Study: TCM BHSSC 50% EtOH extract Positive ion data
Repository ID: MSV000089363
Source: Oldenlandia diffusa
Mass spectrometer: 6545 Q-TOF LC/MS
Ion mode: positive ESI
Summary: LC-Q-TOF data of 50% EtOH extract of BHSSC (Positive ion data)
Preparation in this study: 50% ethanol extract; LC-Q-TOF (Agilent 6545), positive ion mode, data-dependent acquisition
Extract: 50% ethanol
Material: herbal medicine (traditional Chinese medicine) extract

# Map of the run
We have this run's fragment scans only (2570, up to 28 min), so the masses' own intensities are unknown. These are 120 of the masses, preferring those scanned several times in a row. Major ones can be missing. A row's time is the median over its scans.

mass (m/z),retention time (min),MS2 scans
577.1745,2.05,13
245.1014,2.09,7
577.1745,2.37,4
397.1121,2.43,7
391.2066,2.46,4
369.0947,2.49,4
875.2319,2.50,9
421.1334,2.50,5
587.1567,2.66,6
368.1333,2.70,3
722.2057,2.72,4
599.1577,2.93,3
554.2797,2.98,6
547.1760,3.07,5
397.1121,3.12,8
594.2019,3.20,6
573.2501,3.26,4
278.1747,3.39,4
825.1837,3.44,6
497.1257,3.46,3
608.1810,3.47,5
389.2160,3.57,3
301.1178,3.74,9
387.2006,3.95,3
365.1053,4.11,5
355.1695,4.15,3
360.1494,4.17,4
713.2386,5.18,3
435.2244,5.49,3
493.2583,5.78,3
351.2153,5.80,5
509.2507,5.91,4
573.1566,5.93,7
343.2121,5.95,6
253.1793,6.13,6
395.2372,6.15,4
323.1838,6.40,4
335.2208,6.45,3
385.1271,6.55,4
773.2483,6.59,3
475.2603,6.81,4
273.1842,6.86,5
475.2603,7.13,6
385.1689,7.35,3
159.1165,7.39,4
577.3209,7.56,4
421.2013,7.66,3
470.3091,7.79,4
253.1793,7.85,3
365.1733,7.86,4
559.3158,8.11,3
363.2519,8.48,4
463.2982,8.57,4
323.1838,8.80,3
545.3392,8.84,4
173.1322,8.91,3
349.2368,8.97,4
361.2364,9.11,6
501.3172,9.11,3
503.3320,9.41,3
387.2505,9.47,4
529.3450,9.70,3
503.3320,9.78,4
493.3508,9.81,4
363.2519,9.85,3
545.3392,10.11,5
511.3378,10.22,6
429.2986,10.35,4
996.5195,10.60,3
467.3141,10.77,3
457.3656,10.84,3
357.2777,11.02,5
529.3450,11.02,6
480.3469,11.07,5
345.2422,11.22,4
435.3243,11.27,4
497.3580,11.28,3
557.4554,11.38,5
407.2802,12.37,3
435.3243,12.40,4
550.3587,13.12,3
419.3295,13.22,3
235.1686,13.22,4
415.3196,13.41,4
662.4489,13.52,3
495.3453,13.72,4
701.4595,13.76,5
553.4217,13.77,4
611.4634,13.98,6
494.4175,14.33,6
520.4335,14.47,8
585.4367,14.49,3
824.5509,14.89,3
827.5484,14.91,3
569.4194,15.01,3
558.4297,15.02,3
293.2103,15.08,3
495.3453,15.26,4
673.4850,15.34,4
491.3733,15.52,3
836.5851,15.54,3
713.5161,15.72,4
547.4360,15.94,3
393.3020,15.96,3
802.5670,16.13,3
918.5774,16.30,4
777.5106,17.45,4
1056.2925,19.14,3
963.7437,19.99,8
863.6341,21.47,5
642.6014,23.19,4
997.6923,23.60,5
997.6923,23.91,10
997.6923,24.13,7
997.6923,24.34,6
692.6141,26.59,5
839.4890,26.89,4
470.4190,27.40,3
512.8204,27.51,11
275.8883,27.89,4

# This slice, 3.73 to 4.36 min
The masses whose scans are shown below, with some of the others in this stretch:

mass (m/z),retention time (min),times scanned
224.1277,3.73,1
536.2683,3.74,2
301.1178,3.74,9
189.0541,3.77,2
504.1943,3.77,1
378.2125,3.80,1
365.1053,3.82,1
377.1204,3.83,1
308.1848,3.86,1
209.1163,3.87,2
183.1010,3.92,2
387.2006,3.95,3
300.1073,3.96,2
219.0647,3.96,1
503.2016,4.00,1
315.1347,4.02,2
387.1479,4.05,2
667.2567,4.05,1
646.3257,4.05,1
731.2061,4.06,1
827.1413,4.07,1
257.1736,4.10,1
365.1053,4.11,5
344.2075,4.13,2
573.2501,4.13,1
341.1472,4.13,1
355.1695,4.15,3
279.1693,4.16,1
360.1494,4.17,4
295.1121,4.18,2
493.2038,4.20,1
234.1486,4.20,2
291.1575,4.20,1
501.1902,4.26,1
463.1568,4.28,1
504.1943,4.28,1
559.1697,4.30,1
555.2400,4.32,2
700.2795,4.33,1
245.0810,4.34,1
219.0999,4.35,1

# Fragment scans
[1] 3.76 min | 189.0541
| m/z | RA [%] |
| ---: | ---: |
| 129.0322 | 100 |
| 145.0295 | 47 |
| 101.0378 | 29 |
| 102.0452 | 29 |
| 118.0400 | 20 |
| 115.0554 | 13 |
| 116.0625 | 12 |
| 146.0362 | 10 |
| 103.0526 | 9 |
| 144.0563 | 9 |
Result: Composition C11H9O3+; not identified further. (p = 1.00).
Peaks:
- m/z 101.0378 C8H5+ (C3H4O3 lost)
- m/z 103.0526 C8H7+ (C3H2O3 lost)
- m/z 129.0322 C9H5O+ (C2H4O2 lost)

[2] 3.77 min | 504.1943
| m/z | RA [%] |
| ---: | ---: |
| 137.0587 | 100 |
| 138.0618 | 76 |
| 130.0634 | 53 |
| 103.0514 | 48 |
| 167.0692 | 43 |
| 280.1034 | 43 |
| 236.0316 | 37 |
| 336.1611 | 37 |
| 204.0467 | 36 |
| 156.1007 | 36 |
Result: No formula scored well. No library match.

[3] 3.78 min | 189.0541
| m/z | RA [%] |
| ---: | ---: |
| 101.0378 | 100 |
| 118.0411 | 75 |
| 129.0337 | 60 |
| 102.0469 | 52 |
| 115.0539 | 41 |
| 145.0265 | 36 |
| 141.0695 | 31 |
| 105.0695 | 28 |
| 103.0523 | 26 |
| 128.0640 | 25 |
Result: Composition C11H9O3+; not identified further. (p = 1.00).
Peaks:
- m/z 101.0378 C8H5+ (C3H4O3 lost)
- m/z 105.0695 C8H9+ (C3O3 lost)
- m/z 115.0539 C9H7+ (C2H2O3 lost)
- m/z 129.0337 C9H5O+ (C2H4O2 lost)
- m/z 145.0265 C9H5O2+ (C2H4O lost)

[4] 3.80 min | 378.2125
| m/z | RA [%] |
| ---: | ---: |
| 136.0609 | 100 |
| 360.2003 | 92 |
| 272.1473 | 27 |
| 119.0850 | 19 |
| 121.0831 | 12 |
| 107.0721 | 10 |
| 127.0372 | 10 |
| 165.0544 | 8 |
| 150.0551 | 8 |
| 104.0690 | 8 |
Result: Neutral losses: H2O to 360.2003. Low-mass fragments fit 119.0850 C9H11+, 104.0690 C4H10NO2+. No formula scored well. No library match.

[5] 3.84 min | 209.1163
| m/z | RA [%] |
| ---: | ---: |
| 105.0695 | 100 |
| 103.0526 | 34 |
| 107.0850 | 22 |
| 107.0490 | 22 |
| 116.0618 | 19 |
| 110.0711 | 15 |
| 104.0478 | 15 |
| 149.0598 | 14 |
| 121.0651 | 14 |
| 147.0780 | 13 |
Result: Composition C12H17O3+; not identified further. (p = 0.99).
Structure candidates for C12H16O3 [M+H]+, most likely first:
- CC1=CC2=C(C)C(=O)C(C)C(O)C2CO1 (in silico), p=0.08
- Aplysiopsene A, CCC=C(C)c1cc(OC)c(C)c(=O)o1, p=0.05
- not listed, p=0.87
Peaks:
- m/z 103.0526 C8H7+ (C4H10O3 lost)
- m/z 105.0695 C8H9+ (C4H8O3 lost)
- m/z 107.0490 C7H7O+ (C5H10O2 lost)
- m/z 107.0850 C8H11+ (C4H6O3 lost)
- m/z 121.0651 C8H9O+ (C4H8O2 lost)
- m/z 149.0598 C9H9O2+ (C3H8O lost)

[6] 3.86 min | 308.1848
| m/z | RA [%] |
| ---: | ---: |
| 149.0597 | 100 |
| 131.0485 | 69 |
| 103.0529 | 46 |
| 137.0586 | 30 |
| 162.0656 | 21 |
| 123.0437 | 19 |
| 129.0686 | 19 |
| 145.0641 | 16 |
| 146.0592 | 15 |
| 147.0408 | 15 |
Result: Likely formula C17H25NO4 ([M+H]+, ion C17H26NO4+). (p = 0.86).
Peaks:
- m/z 103.0529 C8H7+
- m/z 123.0437 C7H7O2+ (C10H19NO2 lost)
- m/z 129.0686 C10H9+ (C7H17NO4 lost)
- m/z 131.0485 C9H7O+ (C8H19NO3 lost)
- m/z 137.0586 C8H9O2+ (C9H17NO2 lost)
- m/z 145.0641 C10H9O+ (C7H17NO3 lost)
- m/z 146.0592 C9H8NO+ (C8H18O3 lost)
- m/z 149.0597 C9H9O2+ (C8H17NO2 lost)

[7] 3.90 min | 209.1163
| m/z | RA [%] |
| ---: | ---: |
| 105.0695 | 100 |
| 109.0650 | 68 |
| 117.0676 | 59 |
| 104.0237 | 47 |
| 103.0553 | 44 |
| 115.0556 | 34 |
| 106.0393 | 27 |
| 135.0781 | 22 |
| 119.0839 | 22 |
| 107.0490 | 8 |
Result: Likely formula C12H16O3 ([M+H]+, ion C12H17O3+).

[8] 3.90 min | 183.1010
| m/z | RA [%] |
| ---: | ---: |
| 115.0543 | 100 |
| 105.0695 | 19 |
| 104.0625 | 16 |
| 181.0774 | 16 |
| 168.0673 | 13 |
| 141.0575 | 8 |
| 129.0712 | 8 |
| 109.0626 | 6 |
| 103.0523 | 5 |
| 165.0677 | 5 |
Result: Likely formula C10H14O3 ([M+H]+, ion C10H15O3+). (p = 0.93).
Structure candidates for C10H14O3 [M+H]+, most likely first:
- 2-(2-hydroxyethyl)-3-methoxy-5-methylphenol, COc1cc(C)cc(O)c1CCO, p=0.11
- not listed, p=0.89
Peaks:
- m/z 105.0695 C8H9+ (C2H6O3 lost)
- m/z 115.0543 C9H7+

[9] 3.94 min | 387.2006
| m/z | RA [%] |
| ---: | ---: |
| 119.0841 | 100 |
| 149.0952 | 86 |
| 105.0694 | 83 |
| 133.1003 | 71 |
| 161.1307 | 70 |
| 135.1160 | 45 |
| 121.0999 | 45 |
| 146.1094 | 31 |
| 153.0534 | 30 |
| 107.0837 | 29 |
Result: Low-mass fragments fit 105.0694 C8H9+. No formula scored well. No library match.

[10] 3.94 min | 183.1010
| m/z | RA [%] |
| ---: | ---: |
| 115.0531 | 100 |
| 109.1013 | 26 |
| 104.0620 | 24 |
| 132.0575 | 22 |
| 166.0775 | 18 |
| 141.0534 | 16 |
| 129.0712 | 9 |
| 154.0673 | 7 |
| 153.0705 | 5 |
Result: [M+H]+ of C10H14O3; best candidate, uncertain: Mephenesin, Cc1ccccc1OCC(O)CO. (p = 0.65).
Structure candidates for C10H14O3 [M+H]+, most likely first:
- Mephenesin, Cc1ccccc1OCC(O)CO, p=0.65
- not listed, p=0.35
Peaks:
- m/z 109.1013 C8H13+ (C2H2O3 lost)
- m/z 115.0531 C9H7+
- m/z 141.0534 C7H9O3+ (C3H6 lost)

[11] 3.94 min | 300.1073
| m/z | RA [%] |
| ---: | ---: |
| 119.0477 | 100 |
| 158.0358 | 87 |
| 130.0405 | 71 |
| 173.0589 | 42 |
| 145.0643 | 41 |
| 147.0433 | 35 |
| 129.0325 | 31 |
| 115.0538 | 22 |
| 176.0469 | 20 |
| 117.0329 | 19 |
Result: Candidate ion formulas, none certain: C13H18NO7+ 0.80. Under C13H18NO7+: fragment formulas: 173.0589 C11H9O2+, 147.0433 C9H7O2+, 145.0643 C10H9O+, 129.0325 C9H5O+, 119.0477 C8H7O+, 117.0329 C8H5O+, 115.0538 C9H7+. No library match.

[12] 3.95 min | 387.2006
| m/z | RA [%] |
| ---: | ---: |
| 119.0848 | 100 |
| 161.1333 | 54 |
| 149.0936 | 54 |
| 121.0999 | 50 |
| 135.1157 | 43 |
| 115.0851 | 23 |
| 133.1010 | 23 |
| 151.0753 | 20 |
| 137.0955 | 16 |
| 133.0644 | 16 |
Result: Low-mass fragments fit 133.1010 C10H13+, 115.0851 C5H11N2O+. No formula scored well. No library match.

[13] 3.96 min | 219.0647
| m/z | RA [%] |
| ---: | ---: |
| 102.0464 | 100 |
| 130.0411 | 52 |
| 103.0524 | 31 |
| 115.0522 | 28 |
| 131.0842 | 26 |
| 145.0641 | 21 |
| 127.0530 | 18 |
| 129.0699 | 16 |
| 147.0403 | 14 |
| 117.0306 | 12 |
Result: Likely formula C12H10O4 ([M+H]+, ion C12H11O4+). (p = 0.92).
Peaks:
- m/z 127.0530 C10H7+ (C2H4O4 lost)
- m/z 129.0699 C10H9+ (C2H2O4 lost)
- m/z 131.0842 C10H11+ (C2O4 lost)
- m/z 145.0641 C10H9O+ (C2H2O3 lost)

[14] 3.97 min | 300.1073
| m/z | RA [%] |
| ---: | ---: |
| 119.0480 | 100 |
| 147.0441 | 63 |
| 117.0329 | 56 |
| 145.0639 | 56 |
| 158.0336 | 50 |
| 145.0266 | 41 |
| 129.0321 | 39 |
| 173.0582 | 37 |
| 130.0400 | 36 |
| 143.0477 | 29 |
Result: Candidate ion formulas, none certain: C13H18NO7+ 0.79. Under C13H18NO7+: assigned product ions: 173.0582 C11H9O2+, 147.0441 C9H7O2+, 145.0639 C10H9O+, 145.0266 C9H5O2+, 143.0477 C10H7O+, 129.0321 C9H5O+, 119.0480 C8H7O+, 117.0329 C8H5O+. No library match.

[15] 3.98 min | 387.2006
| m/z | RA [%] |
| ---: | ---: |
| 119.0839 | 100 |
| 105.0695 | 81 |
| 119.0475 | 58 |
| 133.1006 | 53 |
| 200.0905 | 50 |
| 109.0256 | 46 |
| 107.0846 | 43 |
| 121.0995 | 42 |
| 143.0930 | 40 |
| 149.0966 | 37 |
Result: Best ion formula, uncertain: C19H31O8+. (p = 0.59).
Peaks:
- m/z 105.0695 C8H9+
- m/z 107.0846 C8H11+
- m/z 119.0475 C8H7O+
- m/z 119.0839 C9H11+
- m/z 121.0995 C9H13+
- m/z 133.1006 C10H13+
- m/z 149.0966 C10H13O+

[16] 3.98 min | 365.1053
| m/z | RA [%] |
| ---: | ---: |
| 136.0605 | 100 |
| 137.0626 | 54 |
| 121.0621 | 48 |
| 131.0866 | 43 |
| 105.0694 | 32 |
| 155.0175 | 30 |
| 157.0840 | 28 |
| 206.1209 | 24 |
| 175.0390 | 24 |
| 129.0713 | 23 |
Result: Low-mass fragments fit 105.0694 C8H9+. No formula scored well. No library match.

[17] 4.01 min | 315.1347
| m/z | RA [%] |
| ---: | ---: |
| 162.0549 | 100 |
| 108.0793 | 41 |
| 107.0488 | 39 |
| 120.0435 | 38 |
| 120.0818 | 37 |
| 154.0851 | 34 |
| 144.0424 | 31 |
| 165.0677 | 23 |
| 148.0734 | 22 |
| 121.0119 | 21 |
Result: Best ion formula, uncertain: C17H19N2O4+. (p = 0.55).
Peaks:
- m/z 107.0488 C7H7O+
- m/z 108.0793 C7H10N+
- m/z 120.0435 C7H6NO+ (C10H13NO3 lost)
- m/z 154.0851 C8H12NO2+ (C9H7NO2 lost)
- m/z 162.0549 C9H8NO2+ (C8H11NO2 lost)

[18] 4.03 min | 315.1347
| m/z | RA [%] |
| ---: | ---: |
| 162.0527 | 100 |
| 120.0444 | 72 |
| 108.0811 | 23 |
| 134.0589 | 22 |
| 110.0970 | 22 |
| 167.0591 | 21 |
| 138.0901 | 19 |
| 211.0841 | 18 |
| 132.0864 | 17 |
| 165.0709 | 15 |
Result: Best ion formula, uncertain: C17H19N2O4+. (p = 0.57).
Peaks:
- m/z 108.0811 C7H10N+
- m/z 110.0970 C7H12N+
- m/z 120.0444 C7H6NO+ (C10H13NO3 lost)
- m/z 134.0589 C8H8NO+ (C9H11NO3 lost)
- m/z 138.0901 C8H12NO+ (C9H7NO3 lost)
- m/z 167.0591 C11H7N2+ (C6H12O4 lost)
- m/z 211.0841 C13H11N2O+ (C4H8O3 lost)

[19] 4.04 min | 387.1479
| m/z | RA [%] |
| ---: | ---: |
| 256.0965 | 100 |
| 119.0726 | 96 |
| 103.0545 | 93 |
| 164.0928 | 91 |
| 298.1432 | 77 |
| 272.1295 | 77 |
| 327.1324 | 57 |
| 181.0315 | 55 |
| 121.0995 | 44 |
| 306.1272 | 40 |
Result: Low-mass fragments fit 103.0545 C8H7+. No formula scored well. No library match.

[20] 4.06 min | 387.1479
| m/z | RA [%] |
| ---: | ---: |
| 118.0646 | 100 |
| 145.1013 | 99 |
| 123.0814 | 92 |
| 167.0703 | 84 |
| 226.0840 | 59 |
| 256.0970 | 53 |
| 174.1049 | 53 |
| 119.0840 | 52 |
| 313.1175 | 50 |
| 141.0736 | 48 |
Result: Low-mass fragments fit 145.1013 C11H13+, 123.0814 C8H11O+, 118.0646 C8H8N+. Candidate ion formulas, none certain: C19H23N4O3S+ 0.44. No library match.

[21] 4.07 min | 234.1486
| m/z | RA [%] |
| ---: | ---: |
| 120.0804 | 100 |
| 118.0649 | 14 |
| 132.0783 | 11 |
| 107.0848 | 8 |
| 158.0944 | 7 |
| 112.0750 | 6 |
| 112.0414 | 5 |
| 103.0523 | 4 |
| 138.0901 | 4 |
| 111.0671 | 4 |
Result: Composition C14H20NO2+; not identified further. (p = 0.99).
Peaks:
- m/z 107.0848 C8H11+ (C6H9NO2 lost)
- m/z 112.0750 C6H10NO+ (C8H10O lost)
- m/z 118.0649 C8H8N+ (C6H12O2 lost)
- m/z 120.0804 C8H10N+ (C6H10O2 lost)
- m/z 138.0901 C8H12NO+ (C6H8O lost)

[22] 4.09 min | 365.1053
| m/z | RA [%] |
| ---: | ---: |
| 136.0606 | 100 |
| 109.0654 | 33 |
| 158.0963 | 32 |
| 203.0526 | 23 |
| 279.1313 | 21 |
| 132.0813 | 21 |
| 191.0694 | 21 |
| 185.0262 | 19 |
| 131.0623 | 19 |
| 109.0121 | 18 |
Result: Neutral losses: C6H10O5 to 203.0526. Low-mass fragments fit 158.0963 C11H12N+, 132.0813 C9H10N+, 109.0654 C7H9O+. No formula scored well. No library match.

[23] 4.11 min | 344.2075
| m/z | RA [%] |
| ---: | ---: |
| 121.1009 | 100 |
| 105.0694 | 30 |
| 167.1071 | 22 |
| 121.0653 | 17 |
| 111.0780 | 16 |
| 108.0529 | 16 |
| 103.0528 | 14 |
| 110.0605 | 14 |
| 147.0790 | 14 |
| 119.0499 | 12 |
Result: Low-mass fragments fit 121.1009 C9H13+, 121.0653 C8H9O+, 105.0694 C8H9+. No formula scored well. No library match.

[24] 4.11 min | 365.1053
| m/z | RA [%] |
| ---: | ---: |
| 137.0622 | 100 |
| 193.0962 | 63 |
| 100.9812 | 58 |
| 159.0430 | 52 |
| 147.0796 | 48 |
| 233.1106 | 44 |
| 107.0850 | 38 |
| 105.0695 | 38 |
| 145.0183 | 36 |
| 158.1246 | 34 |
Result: Low-mass fragments fit 107.0850 C8H11+, 105.0695 C8H9+. No formula scored well. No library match.

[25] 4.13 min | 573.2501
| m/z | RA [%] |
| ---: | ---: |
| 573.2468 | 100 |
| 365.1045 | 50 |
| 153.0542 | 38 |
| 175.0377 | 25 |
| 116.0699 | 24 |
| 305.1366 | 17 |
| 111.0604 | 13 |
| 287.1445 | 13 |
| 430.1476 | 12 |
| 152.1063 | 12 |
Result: Low-mass fragments fit 116.0699 C5H10NO2+. No formula scored well. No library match.

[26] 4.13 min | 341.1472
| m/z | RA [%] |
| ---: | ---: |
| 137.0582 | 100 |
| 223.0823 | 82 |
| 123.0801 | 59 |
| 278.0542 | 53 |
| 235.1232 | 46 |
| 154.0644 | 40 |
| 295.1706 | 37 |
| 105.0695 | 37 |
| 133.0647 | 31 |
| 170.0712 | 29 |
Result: Low-mass fragments fit 105.0695 C8H9+. No formula scored well. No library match.

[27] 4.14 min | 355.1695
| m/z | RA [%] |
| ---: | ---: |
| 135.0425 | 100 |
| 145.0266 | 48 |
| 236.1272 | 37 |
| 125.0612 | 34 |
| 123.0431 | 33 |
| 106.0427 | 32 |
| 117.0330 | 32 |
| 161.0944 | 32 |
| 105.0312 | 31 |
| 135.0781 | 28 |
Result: No formula scored well. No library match.

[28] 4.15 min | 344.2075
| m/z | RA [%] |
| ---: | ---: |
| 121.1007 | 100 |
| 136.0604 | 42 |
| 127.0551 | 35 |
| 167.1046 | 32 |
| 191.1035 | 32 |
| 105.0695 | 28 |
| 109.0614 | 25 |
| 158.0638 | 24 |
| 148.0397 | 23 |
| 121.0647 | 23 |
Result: Low-mass fragments fit 121.1007 C9H13+, 105.0695 C8H9+. No formula scored well. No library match.

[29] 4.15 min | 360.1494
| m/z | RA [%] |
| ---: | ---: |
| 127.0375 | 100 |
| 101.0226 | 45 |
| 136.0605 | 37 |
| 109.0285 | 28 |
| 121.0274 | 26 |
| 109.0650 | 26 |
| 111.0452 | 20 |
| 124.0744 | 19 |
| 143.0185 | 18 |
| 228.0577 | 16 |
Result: No formula scored well. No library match.

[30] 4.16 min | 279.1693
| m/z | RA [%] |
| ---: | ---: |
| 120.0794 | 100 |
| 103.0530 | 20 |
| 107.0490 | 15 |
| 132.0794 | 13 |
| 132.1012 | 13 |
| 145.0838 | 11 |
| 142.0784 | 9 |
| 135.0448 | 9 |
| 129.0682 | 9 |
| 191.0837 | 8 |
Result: Likely formula C15H22N2O3 ([M+H]+, ion C15H23N2O3+). (p = 0.87). Likely class: Carboxylic acids and derivatives.
Peaks:
- m/z 103.0530 C8H7+ (C7H16N2O3 lost)
- m/z 107.0490 C7H7O+ (C8H16N2O2 lost)
- m/z 120.0794 C8H10N+ (C7H13NO3 lost)
- m/z 129.0682 C10H9+ (C5H14N2O3 lost)
- m/z 132.0794 C9H10N+ (C6H13NO3 lost)
- m/z 132.1012 C6H14NO2+ (C9H9NO lost)
- m/z 135.0448 C8H7O2+ (C7H16N2O lost)

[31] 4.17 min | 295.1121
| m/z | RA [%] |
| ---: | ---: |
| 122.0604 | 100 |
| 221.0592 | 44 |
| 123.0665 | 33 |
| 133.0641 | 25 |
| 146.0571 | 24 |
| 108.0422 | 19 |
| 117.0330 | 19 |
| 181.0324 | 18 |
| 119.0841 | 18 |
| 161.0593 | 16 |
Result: Low-mass fragments fit 122.0604 C7H8NO+. No formula scored well. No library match.

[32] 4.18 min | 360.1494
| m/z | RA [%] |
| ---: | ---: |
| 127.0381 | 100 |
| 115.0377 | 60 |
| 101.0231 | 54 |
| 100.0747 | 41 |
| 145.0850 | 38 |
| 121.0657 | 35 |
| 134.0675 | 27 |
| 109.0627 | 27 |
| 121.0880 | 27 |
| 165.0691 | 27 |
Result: Low-mass fragments fit 101.0231 C4H5O3+. No formula scored well. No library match.

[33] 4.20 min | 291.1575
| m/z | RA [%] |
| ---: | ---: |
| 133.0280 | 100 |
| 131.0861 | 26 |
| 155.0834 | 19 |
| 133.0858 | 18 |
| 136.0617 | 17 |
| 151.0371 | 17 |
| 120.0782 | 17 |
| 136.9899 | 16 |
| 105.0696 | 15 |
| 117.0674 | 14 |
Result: Best ion formula, uncertain: C17H23O4+. Another ion of the same compound would help confirm this. (p = 0.57).
Peaks:
- m/z 105.0696 C8H9+ (C9H14O4 lost)
- m/z 131.0861 C10H11+ (C7H12O4 lost)
- m/z 133.0280 C8H5O2+ (C9H18O2 lost)
- m/z 151.0371 C8H7O3+ (C9H16O lost)

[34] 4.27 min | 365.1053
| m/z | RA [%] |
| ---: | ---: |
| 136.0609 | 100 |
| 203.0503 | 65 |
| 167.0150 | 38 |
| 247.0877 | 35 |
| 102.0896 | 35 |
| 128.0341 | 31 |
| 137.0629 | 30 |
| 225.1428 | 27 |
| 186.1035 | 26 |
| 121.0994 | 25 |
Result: Neutral losses: C6H10O5 to 203.0503. Low-mass fragments fit 128.0341 C5H6NO3+. No formula scored well. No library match.

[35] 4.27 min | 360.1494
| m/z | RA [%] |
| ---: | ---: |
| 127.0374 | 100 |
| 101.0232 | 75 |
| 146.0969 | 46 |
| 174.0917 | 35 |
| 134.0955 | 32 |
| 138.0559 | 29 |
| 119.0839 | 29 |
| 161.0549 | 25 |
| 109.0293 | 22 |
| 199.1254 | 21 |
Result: Low-mass fragments fit 146.0969 C10H12N+, 101.0232 C4H5O3+. No formula scored well. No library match.

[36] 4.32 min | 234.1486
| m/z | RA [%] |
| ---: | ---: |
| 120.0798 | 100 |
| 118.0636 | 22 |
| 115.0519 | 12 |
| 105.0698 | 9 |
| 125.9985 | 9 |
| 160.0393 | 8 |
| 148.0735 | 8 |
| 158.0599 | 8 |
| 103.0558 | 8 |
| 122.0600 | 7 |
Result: Composition C14H20NO2+; not identified further. (p = 0.98).
Peaks:
- m/z 105.0698 C8H9+ (C6H11NO2 lost)
- m/z 118.0636 C8H8N+ (C6H12O2 lost)
- m/z 120.0798 C8H10N+ (C6H10O2 lost)
- m/z 122.0600 C7H8NO+ (C7H12O lost)

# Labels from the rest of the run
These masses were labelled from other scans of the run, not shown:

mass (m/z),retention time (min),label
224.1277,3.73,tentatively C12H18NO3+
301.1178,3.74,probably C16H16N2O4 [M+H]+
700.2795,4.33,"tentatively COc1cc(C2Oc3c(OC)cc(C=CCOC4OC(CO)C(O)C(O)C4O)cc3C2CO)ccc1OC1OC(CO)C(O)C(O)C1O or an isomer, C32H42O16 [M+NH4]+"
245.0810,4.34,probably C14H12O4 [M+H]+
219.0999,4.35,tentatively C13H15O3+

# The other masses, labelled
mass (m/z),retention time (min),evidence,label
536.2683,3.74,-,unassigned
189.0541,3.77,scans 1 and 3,C11H9O3+
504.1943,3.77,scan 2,unassigned
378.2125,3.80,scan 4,unassigned
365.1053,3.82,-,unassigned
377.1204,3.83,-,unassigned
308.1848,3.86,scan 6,probably C17H25NO4 [M+H]+
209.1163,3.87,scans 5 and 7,probably C12H16O3 [M+H]+
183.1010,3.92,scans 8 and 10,"tentatively Mephenesin, C10H14O3 [M+H]+"
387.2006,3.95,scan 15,tentatively C19H31O8+
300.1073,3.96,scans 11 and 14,unassigned
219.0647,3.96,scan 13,probably C12H10O4 [M+H]+
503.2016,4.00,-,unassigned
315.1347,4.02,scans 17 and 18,tentatively C17H19N2O4+
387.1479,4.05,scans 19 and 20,unassigned
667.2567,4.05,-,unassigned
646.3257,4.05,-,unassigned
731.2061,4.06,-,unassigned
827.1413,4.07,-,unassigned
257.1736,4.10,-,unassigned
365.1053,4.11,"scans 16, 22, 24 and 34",unassigned
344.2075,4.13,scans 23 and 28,unassigned
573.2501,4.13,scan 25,unassigned
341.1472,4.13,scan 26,unassigned
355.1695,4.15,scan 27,unassigned
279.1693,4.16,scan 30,probably C15H22N2O3 [M+H]+
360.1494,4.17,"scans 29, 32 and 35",unassigned
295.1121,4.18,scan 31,unassigned
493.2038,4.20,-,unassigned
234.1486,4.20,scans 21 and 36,C14H20NO2+
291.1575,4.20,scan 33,tentatively C17H23O4+
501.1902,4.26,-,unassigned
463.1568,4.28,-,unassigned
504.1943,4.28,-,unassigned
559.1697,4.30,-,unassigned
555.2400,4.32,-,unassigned